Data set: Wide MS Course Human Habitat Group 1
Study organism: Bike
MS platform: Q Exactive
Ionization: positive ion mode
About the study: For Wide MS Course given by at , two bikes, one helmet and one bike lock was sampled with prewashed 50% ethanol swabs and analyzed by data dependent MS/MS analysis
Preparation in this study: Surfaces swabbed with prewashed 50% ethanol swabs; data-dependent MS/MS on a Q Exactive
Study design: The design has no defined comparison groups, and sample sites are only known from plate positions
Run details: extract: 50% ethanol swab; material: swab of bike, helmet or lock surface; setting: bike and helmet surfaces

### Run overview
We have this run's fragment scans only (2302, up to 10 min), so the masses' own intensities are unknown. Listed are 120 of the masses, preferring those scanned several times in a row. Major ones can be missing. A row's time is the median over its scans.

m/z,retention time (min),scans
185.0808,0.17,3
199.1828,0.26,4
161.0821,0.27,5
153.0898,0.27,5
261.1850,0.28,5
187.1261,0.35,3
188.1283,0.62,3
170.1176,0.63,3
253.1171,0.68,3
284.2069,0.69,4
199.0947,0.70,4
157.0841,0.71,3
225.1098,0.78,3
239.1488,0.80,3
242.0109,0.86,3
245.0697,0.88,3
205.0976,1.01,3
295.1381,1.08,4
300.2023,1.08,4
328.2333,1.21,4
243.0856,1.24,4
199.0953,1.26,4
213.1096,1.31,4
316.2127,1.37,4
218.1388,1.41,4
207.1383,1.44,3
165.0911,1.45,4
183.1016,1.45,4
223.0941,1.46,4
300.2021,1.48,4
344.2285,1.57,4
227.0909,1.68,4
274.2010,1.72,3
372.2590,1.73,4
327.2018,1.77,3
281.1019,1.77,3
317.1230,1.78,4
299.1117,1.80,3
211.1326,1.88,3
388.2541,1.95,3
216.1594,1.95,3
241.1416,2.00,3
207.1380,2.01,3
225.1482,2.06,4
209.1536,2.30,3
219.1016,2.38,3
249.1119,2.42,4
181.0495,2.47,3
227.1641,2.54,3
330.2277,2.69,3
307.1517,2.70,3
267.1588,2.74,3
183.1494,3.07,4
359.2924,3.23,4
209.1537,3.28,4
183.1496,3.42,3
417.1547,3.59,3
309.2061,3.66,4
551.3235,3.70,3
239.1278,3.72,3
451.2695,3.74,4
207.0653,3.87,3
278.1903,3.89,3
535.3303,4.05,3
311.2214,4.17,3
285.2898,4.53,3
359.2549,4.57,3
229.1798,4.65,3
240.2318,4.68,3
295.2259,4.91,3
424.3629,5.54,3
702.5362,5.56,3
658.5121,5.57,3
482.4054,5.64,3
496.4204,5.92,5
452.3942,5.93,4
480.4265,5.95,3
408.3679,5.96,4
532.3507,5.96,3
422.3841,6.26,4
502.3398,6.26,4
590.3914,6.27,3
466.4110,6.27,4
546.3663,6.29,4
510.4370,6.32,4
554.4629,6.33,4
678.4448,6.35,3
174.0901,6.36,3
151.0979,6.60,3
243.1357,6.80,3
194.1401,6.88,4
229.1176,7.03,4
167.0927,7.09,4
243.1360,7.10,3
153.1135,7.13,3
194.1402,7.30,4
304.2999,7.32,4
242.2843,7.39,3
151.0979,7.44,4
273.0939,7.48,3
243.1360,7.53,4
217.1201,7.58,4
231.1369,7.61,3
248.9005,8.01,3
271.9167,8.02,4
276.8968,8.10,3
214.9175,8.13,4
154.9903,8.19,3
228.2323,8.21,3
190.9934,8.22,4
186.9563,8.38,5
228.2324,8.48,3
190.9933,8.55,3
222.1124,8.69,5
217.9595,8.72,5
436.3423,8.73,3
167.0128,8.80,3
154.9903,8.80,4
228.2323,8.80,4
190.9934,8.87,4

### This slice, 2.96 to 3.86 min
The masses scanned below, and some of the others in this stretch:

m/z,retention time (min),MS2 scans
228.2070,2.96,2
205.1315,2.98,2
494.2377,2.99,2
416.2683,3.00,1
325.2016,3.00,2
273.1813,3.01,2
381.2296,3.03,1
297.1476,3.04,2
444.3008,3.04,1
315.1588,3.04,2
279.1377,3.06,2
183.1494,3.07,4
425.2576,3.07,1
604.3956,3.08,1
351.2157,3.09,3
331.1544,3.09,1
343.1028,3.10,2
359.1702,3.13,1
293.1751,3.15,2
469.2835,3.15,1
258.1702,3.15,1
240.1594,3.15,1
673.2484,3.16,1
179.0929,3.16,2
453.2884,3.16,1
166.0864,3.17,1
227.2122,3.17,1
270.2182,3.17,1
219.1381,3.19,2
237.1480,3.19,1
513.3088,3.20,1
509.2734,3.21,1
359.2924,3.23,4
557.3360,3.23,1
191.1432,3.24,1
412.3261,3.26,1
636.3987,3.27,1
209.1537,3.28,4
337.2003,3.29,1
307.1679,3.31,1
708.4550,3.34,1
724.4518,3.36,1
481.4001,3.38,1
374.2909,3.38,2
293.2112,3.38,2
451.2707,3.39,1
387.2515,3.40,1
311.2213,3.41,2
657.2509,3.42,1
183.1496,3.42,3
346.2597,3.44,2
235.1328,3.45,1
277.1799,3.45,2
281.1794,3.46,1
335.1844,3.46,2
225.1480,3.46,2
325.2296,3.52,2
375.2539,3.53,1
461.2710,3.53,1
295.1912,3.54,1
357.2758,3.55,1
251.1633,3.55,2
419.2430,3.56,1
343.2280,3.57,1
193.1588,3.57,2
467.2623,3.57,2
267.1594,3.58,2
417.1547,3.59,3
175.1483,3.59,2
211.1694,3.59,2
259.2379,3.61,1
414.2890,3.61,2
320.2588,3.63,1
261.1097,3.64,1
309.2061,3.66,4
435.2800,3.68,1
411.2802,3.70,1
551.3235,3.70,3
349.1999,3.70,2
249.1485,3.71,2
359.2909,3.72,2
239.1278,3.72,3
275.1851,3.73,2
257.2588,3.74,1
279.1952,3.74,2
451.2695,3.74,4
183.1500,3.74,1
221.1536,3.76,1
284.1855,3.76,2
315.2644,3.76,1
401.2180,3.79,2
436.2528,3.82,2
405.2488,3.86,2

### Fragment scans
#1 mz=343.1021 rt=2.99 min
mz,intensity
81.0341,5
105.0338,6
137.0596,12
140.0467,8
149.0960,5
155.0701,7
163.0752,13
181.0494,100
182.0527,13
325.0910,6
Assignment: Ion formula C15H19O9+; adduct and structure open. Estimated probability 1.00.
Peaks:
m/z 325.0910 C15H17O8+ loss of H2O
m/z 181.0494 C9H9O4+ loss of C6H10O5
m/z 163.0752 C10H11O2+ loss of C5H8O7
m/z 155.0701 C8H11O3+ loss of C7H8O6
m/z 149.0960 C10H13O+ loss of C5H6O8
m/z 137.0596 C8H9O2+
m/z 105.0338 C7H5O+
m/z 81.0341 C5H5O+

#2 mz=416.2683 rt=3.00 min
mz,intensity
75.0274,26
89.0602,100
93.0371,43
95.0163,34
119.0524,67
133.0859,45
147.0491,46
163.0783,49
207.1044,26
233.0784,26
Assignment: Ion formula probably C18H42NO7S+. The call may need more than this one scan. Estimated probability 0.55.
Structure candidates for C18H38O7S [M+NH4]+, most likely first:
2-[2-(2-dodecoxyethoxy)ethoxy]ethyl hydrogen sulfate, CCCCCCCCCCCCOCCOCCOCCOS(=O)(=O)O, p=0.15
none of these, p=0.85
Peaks:
m/z 163.0783 C7H15O2S+
m/z 133.0859 C6H13O3+
m/z 119.0524 C5H11OS+
m/z 95.0163 C2H7O2S+
m/z 93.0371 C3H9OS+
m/z 89.0602 C4H9O2+
m/z 75.0274 C3H7S+

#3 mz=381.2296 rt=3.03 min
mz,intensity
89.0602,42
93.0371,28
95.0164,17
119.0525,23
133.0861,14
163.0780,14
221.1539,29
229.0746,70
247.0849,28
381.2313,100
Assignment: Small ions: 133.0861 C6H13O3+, 89.0602 C4H9O2+. Formula candidates: C18H37O6S+ 0.43.

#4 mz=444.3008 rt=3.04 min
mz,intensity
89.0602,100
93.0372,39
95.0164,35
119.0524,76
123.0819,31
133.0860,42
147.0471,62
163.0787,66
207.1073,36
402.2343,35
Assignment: Small ions: 89.0602 C4H9O2+.

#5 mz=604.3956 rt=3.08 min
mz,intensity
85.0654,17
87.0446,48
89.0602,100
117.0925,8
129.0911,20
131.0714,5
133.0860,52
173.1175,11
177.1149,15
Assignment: Small ions: 89.0602 C4H9O2+, 87.0446 C4H7O2+, 85.0654 C5H9O+.

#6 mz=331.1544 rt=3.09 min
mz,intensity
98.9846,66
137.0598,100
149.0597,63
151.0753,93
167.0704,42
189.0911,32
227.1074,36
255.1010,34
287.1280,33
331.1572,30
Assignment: Likely formula C19H22O5 ([M+H]+, ion C19H23O5+).

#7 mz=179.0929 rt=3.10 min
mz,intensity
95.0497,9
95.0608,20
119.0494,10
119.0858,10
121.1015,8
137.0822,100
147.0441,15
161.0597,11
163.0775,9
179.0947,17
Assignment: Ion formula probably C8H11N4O+. A better scan would help confirm this. Estimated probability 0.78.
Peaks:
m/z 179.0947 C8H11N4O+ precursor
m/z 137.0822 C6H9N4+ loss of C2H2O
m/z 95.0608 C5H7N2+ loss of C3H4N2O
m/z 95.0497 C6H7O+ loss of C2H4N4

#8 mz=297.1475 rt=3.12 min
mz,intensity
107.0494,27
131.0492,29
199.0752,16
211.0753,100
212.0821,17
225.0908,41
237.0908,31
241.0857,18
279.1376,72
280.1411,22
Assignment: Likely formula C19H20O3 ([M+H]+, ion C19H21O3+). Estimated probability 0.98.
Structure candidates for C19H20O3 [M+H]+, most likely first:
Acerogenin L, O=C1CCCCc2ccc(cc2)Oc2cc(ccc2O)CC1, p=0.06
Oc1ccc2cc1Oc1ccc(cc1)CCC(O)CCC=C2 (in silico), p=0.04
none of these, p=0.90
Peaks:
m/z 279.1376 C19H19O2+ loss of H2O
m/z 241.0857 C15H13O3+ loss of C4H8
m/z 237.0908 C16H13O2+ loss of C3H8O
m/z 225.0908 C15H13O2+ loss of C4H8O
m/z 211.0753 C14H11O2+ loss of C5H10O
m/z 199.0752 C13H11O2+ loss of C6H10O
m/z 131.0492 C9H7O+ loss of C10H14O2
m/z 107.0494 C7H7O+ loss of C12H14O2

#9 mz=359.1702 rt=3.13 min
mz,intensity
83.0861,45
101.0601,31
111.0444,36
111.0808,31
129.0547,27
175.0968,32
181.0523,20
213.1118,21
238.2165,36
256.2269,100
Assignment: Ion formula probably C17H27O8+. Estimated probability 0.78.
Peaks:
m/z 213.1118 C11H17O4+ loss of C6H10O4
m/z 175.0968 C8H15O4+ loss of C9H12O4
m/z 129.0547 C6H9O3+
m/z 111.0808 C7H11O+
m/z 111.0444 C6H7O2+
m/z 101.0601 C5H9O2+
m/z 83.0861 C6H11+

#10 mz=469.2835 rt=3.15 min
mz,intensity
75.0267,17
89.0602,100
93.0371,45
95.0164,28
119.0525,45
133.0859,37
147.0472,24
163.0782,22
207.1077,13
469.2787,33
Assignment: Small ions: 89.0602 C4H9O2+. Formula candidates: C22H45O8S+ 0.16.

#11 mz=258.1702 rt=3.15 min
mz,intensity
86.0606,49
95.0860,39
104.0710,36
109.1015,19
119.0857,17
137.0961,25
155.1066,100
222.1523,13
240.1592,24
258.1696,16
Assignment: Likely formula C13H23NO4 ([M+H]+, ion C13H24NO4+). Estimated probability 0.89.
Peaks:
m/z 258.1696 C13H24NO4+ precursor
m/z 240.1592 C13H22NO3+ loss of H2O
m/z 155.1066 C9H15O2+ loss of C4H9NO2
m/z 137.0961 C9H13O+ loss of C4H11NO3
m/z 119.0857 C9H11+
m/z 109.1015 C8H13+ loss of C5H11NO4
m/z 104.0710 C4H10NO2+ loss of C9H14O2
m/z 95.0860 C7H11+ loss of C6H13NO4
m/z 86.0606 C4H8NO+ loss of C9H16O3

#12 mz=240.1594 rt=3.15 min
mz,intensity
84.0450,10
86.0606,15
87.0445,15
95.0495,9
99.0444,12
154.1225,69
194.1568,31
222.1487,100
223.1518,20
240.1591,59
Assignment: Appears at about the same time as scan 11, and together they fit one molecule, C13H23NO4, as [M+H]+ there and [M+H-H2O]+ here. The ion is then C13H22NO3+.
Peaks:
m/z 240.1591 C13H22NO3+ precursor
m/z 222.1487 C13H20NO2+ loss of H2O
m/z 154.1225 C9H16NO+ loss of C4H6O2
m/z 99.0444 C5H7O2+ loss of C8H15NO
m/z 95.0495 C6H7O+ loss of C7H15NO2
m/z 87.0445 C4H7O2+ loss of C9H15NO
m/z 86.0606 C4H8NO+ loss of C9H14O2
m/z 84.0450 C4H6NO+ loss of C9H16O2

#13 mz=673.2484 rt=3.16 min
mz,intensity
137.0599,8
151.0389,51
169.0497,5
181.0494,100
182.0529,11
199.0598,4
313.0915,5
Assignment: Ion formula C34H41O14+; adduct and structure open. Estimated probability 0.97.
Peaks:
m/z 313.0915 C14H17O8+
m/z 199.0598 C9H11O5+
m/z 181.0494 C9H9O4+
m/z 169.0497 C8H9O4+
m/z 151.0389 C8H7O3+
m/z 137.0599 C8H9O2+

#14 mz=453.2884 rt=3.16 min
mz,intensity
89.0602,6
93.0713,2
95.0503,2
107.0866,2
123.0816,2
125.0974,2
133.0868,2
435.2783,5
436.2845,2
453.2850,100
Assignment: Mass differences fit H2O to 435.2783. Small ions: 133.0868 C6H13O3+, 89.0602 C4H9O2+.

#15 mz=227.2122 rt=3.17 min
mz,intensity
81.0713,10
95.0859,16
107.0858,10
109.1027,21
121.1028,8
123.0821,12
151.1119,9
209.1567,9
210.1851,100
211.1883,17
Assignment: Ion formula probably C13H27N2O+. The call may need more than this one scan. Estimated probability 0.66.
Peaks:
m/z 210.1851 C13H24NO+ loss of NH3
m/z 107.0858 C8H11+
m/z 95.0859 C7H11+ loss of C6H16N2O

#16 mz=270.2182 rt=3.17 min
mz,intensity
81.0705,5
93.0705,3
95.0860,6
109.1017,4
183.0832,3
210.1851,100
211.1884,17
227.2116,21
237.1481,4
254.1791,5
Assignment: Likely formula C14H27N3O2 ([M+H]+, ion C14H28N3O2+). Estimated probability 0.87.
Peaks:
m/z 227.2116 C13H27N2O+ loss of HNCO
m/z 210.1851 C13H24NO+ loss of CH4N2O
m/z 95.0860 C7H11+ loss of C7H17N3O2
m/z 81.0705 C6H9+ loss of C8H19N3O2

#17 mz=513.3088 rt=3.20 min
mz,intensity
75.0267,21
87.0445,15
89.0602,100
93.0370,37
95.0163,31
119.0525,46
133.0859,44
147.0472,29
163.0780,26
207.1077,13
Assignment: Small ions: 89.0602 C4H9O2+, 87.0445 C4H7O2+.

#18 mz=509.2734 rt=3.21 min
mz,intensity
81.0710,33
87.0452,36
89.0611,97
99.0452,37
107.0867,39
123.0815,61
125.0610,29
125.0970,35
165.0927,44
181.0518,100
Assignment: Small ions: 125.0970 C8H13O+, 123.0815 C8H11O+.

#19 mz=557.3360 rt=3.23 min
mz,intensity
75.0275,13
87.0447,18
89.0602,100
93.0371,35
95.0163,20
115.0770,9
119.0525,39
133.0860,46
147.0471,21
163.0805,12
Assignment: Small ions: 89.0602 C4H9O2+, 87.0447 C4H7O2+.

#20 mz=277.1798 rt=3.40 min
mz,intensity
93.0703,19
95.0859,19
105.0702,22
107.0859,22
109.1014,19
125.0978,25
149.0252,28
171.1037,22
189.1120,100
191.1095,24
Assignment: Ion formula C17H25O3+; adduct and structure open. A better scan would help confirm this. Some main peaks are unassigned, so the spectrum may be mixed.

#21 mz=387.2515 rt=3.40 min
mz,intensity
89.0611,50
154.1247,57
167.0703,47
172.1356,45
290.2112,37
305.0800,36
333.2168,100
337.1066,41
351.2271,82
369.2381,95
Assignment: Unknown.

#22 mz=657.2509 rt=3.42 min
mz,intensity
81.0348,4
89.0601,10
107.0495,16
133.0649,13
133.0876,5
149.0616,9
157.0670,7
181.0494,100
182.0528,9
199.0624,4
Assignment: Small ions: 107.0495 C7H7O+, 89.0601 C4H9O2+.

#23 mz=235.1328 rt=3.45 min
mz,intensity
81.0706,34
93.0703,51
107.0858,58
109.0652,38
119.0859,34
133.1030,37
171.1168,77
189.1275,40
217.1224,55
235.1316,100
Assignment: Mass differences fit H2O to 217.1224, CH2O2 to 189.1275, CH2O2 + H2O to 171.1168. Small ions: 171.1168 C13H15+, 119.0859 C9H11+, 109.0652 C7H9O+, 107.0858 C8H11+, 93.0703 C7H9+, 81.0706 C6H9+.

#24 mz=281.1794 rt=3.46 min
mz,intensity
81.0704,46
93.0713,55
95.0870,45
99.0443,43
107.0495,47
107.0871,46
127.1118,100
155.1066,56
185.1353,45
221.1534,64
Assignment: Small ions: 81.0704 C6H9+.

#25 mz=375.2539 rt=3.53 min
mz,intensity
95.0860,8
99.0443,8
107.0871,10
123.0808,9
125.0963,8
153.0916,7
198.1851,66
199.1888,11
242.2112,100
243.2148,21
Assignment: Small ions: 125.0963 C8H13O+, 123.0808 C8H11O+, 99.0443 C5H7O2+, 95.0860 C7H11+.

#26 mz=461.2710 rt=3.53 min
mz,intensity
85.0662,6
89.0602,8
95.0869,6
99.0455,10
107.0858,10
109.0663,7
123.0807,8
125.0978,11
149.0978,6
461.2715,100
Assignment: Ion formula probably C21H42NaO9+. This ion alone may not settle the call.

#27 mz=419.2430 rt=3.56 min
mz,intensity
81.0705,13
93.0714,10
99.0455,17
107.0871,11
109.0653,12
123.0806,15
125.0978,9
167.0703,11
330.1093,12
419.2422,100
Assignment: Ion formula C24H35O6+; adduct and structure open.

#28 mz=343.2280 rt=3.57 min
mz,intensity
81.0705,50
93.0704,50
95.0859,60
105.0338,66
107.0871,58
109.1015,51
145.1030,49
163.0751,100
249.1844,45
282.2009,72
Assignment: Ion formula probably C22H31O3+. Estimated probability 0.86.
Peaks:
m/z 249.1844 C16H25O2+ loss of C6H6O
m/z 163.0751 C10H11O2+ loss of C12H20O
m/z 109.1015 C8H13+
m/z 105.0338 C7H5O+
m/z 95.0859 C7H11+
m/z 93.0704 C7H9+
m/z 81.0705 C6H9+

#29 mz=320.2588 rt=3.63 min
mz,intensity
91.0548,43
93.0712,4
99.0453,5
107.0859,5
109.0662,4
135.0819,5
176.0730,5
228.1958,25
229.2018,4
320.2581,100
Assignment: Small ions: 107.0859 C8H11+, 91.0548 C7H7+. Formula candidates: C20H34NO2+ 0.24.

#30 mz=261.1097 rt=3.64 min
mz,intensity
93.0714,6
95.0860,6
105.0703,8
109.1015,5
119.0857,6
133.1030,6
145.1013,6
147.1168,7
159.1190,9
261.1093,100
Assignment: Likely formula C13H18O4 ([M+Na]+, ion C13H18NaO4+).

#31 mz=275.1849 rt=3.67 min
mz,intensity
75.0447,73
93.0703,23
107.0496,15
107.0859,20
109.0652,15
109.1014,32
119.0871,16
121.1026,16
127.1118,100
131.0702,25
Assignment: Ion formula probably C14H27O5+.
Peaks:
m/z 131.0702 C6H11O3+ loss of C8H16O2
m/z 127.1118 C8H15O+ loss of C6H12O4
m/z 109.1014 C8H13+ loss of C6H14O5
m/z 109.0652 C7H9O+
m/z 107.0859 C8H11+
m/z 107.0496 C7H7O+
m/z 93.0703 C7H9+
m/z 75.0447 C3H7O2+

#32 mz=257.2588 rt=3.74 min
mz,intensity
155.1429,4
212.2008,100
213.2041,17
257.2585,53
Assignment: Likely N-[3-(dimethylamino)propyl]decanamide, CCCCCCCCCC(=O)NCCCN(C)C (C15H32N2O, [M+H]+). Estimated probability 0.79. Class: Fatty Acyls.
Structure candidates for C15H32N2O [M+H]+, most likely first:
N-[3-(dimethylamino)propyl]decanamide, CCCCCCCCCC(=O)NCCCN(C)C, p=0.79
none of these, p=0.21
Peaks:
m/z 257.2585 C15H33N2O+ precursor
m/z 212.2008 C13H26NO+ loss of C2H7N

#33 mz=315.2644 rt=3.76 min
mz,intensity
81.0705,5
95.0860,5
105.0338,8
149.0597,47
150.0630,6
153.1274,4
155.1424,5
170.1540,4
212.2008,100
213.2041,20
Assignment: Tentatively 2-[3-(decanoylamino)propyl-dimethylazaniumyl]acetate, CCCCCCCCCC(=O)NCCC[N+](C)(C)CC(=O)[O-] (C17H34N2O3, [M+H]+). Estimated probability 0.65.
Structure candidates for C17H34N2O3 [M+H]+, most likely first:
2-[3-(decanoylamino)propyl-dimethylazaniumyl]acetate, CCCCCCCCCC(=O)NCCC[N+](C)(C)CC(=O)[O-], p=0.65
none of these, p=0.35
Peaks:
m/z 212.2008 C13H26NO+ loss of C4H9NO2
m/z 155.1424 C10H19O+ loss of C7H16N2O2
m/z 149.0597 C9H9O2+
m/z 105.0338 C7H5O+
m/z 95.0860 C7H11+
m/z 81.0705 C6H9+

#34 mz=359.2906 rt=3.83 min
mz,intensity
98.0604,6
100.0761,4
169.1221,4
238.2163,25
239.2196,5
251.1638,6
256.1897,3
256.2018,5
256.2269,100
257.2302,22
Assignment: Small ions: 98.0604 C5H8NO+. Formula candidates: C19H39N2O4+ 0.24.

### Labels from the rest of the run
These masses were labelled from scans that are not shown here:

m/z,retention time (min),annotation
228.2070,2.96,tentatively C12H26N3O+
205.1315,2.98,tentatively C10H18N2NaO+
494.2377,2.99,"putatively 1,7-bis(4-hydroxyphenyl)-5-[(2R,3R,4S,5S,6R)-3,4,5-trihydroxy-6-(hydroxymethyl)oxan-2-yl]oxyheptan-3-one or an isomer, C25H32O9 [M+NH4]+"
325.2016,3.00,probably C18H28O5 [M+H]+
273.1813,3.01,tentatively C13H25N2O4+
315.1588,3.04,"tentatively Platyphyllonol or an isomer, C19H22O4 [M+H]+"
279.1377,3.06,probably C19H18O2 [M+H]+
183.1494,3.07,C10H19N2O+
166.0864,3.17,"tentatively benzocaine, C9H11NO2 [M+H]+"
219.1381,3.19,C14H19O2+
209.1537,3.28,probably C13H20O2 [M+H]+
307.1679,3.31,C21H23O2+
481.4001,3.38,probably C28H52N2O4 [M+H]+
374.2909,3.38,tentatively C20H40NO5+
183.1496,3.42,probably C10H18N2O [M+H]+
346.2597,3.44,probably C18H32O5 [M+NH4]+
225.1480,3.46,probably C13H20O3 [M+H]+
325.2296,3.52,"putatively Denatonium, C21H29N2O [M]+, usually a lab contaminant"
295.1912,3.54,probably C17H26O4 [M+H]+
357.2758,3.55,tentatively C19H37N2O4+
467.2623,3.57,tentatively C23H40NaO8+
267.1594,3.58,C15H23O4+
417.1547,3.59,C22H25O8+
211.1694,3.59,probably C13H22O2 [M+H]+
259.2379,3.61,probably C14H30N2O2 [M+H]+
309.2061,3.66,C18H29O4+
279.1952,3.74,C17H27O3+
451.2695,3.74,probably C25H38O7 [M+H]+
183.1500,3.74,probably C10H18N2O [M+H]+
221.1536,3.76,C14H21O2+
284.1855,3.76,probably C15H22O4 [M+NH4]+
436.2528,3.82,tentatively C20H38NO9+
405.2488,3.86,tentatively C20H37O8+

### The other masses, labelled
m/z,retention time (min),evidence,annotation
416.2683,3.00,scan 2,"tentatively C18H42NO7S+, in a PEG-type series, so probably a contaminant"
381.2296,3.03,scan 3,no label
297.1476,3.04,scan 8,probably C19H20O3 [M+H]+
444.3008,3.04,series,"likely an ethoxylated polymer, one of a series with steps of C2H4O"
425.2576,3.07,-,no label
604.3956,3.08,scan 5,no label
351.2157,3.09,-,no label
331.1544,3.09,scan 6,probably C19H22O5 [M+H]+
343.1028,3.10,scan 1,C15H19O9+
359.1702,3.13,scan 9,tentatively C17H27O8+
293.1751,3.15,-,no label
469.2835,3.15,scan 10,no label
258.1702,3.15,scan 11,probably C13H23NO4 [M+H]+
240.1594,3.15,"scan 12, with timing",probably [M+H-H2O]+ of the molecule that gives 258.1702 (C13H23NO4)
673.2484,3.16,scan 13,C34H41O14+
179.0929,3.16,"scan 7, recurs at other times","tentatively C8H11N4O+ (perhaps background, or a peak's tail)"
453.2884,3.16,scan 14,no label
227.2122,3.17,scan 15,tentatively C13H27N2O+
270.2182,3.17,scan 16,probably C14H27N3O2 [M+H]+
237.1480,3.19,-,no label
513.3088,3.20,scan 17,no label
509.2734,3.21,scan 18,no label
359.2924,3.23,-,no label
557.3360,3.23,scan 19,no label
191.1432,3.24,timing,probably [M+H-H2O]+ of the molecule that gives 209.1537 (C13H20O2)
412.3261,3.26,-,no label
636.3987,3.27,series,"likely an ethoxylated polymer, one of a series with steps of C2H4O"
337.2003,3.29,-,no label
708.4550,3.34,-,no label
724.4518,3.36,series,"likely an ethoxylated polymer, one of a series with steps of C2H4O"
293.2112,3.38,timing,probably [M+H-2H2O]+ of the molecule that gives 346.2597 (C18H32O5)
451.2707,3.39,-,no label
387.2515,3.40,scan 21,no label
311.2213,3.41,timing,probably [M+H-H2O]+ of the molecule that gives 346.2597 (C18H32O5)
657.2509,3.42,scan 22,no label
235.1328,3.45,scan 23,no label
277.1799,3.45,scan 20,probably C17H25O3+ (the spectrum may be mixed)
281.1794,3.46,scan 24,no label
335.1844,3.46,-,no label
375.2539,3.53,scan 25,no label
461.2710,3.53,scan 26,tentatively C21H42NaO9+
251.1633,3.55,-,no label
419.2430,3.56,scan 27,probably C24H35O6+
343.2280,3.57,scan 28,tentatively C22H31O3+
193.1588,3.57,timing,probably [M+H-H2O]+ of the molecule that gives 211.1694 (C13H22O2)
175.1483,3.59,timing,probably [M+H-2H2O]+ of the molecule that gives 211.1694 (C13H22O2)
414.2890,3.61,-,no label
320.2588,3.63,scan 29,no label
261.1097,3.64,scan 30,probably C13H18O4 [M+Na]+
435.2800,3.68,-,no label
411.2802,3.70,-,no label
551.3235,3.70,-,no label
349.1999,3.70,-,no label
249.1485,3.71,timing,probably [M+H-H2O]+ of the molecule that gives 284.1855 (C15H22O4)
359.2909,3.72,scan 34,no label
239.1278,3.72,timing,probably [M+H]+ of the molecule that gives 261.1097 (C13H18O4)
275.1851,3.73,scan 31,tentatively C14H27O5+
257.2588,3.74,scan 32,"likely N-[3-(dimethylamino)propyl]decanamide, C15H32N2O [M+H]+, usually a lab contaminant"
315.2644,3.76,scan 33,"tentatively 2-[3-(decanoylamino)propyl-dimethylazaniumyl]acetate, C17H34N2O3 [M+H]+, usually a lab contaminant"
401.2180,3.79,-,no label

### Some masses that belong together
- At 3.15 min, 2 masses probably come from one molecule, C13H23NO4: 258.1702 [M+H]+ and 240.1594 [M+H-H2O]+.
- At 3.28 min, 2 masses probably come from one molecule, C13H20O2: 209.1537 [M+H]+ and 191.1432 [M+H-H2O]+.
- At 3.44 min, 3 masses probably come from one molecule, C18H32O5: 346.2597 [M+NH4]+, 311.2213 [M+H-H2O]+ and 293.2112 [M+H-2H2O]+.
- At 3.59 min, 3 masses probably come from one molecule, C13H22O2: 211.1694 [M+H]+, 193.1588 [M+H-H2O]+ and 175.1483 [M+H-2H2O]+.
- At 3.64 min, 2 masses probably come from one molecule, C13H18O4: 261.1097 [M+Na]+ and 239.1278 [M+H]+.
- At 3.76 min, 2 masses probably come from one molecule, C15H22O4: 284.1855 [M+NH4]+ and 249.1485 [M+H-H2O]+.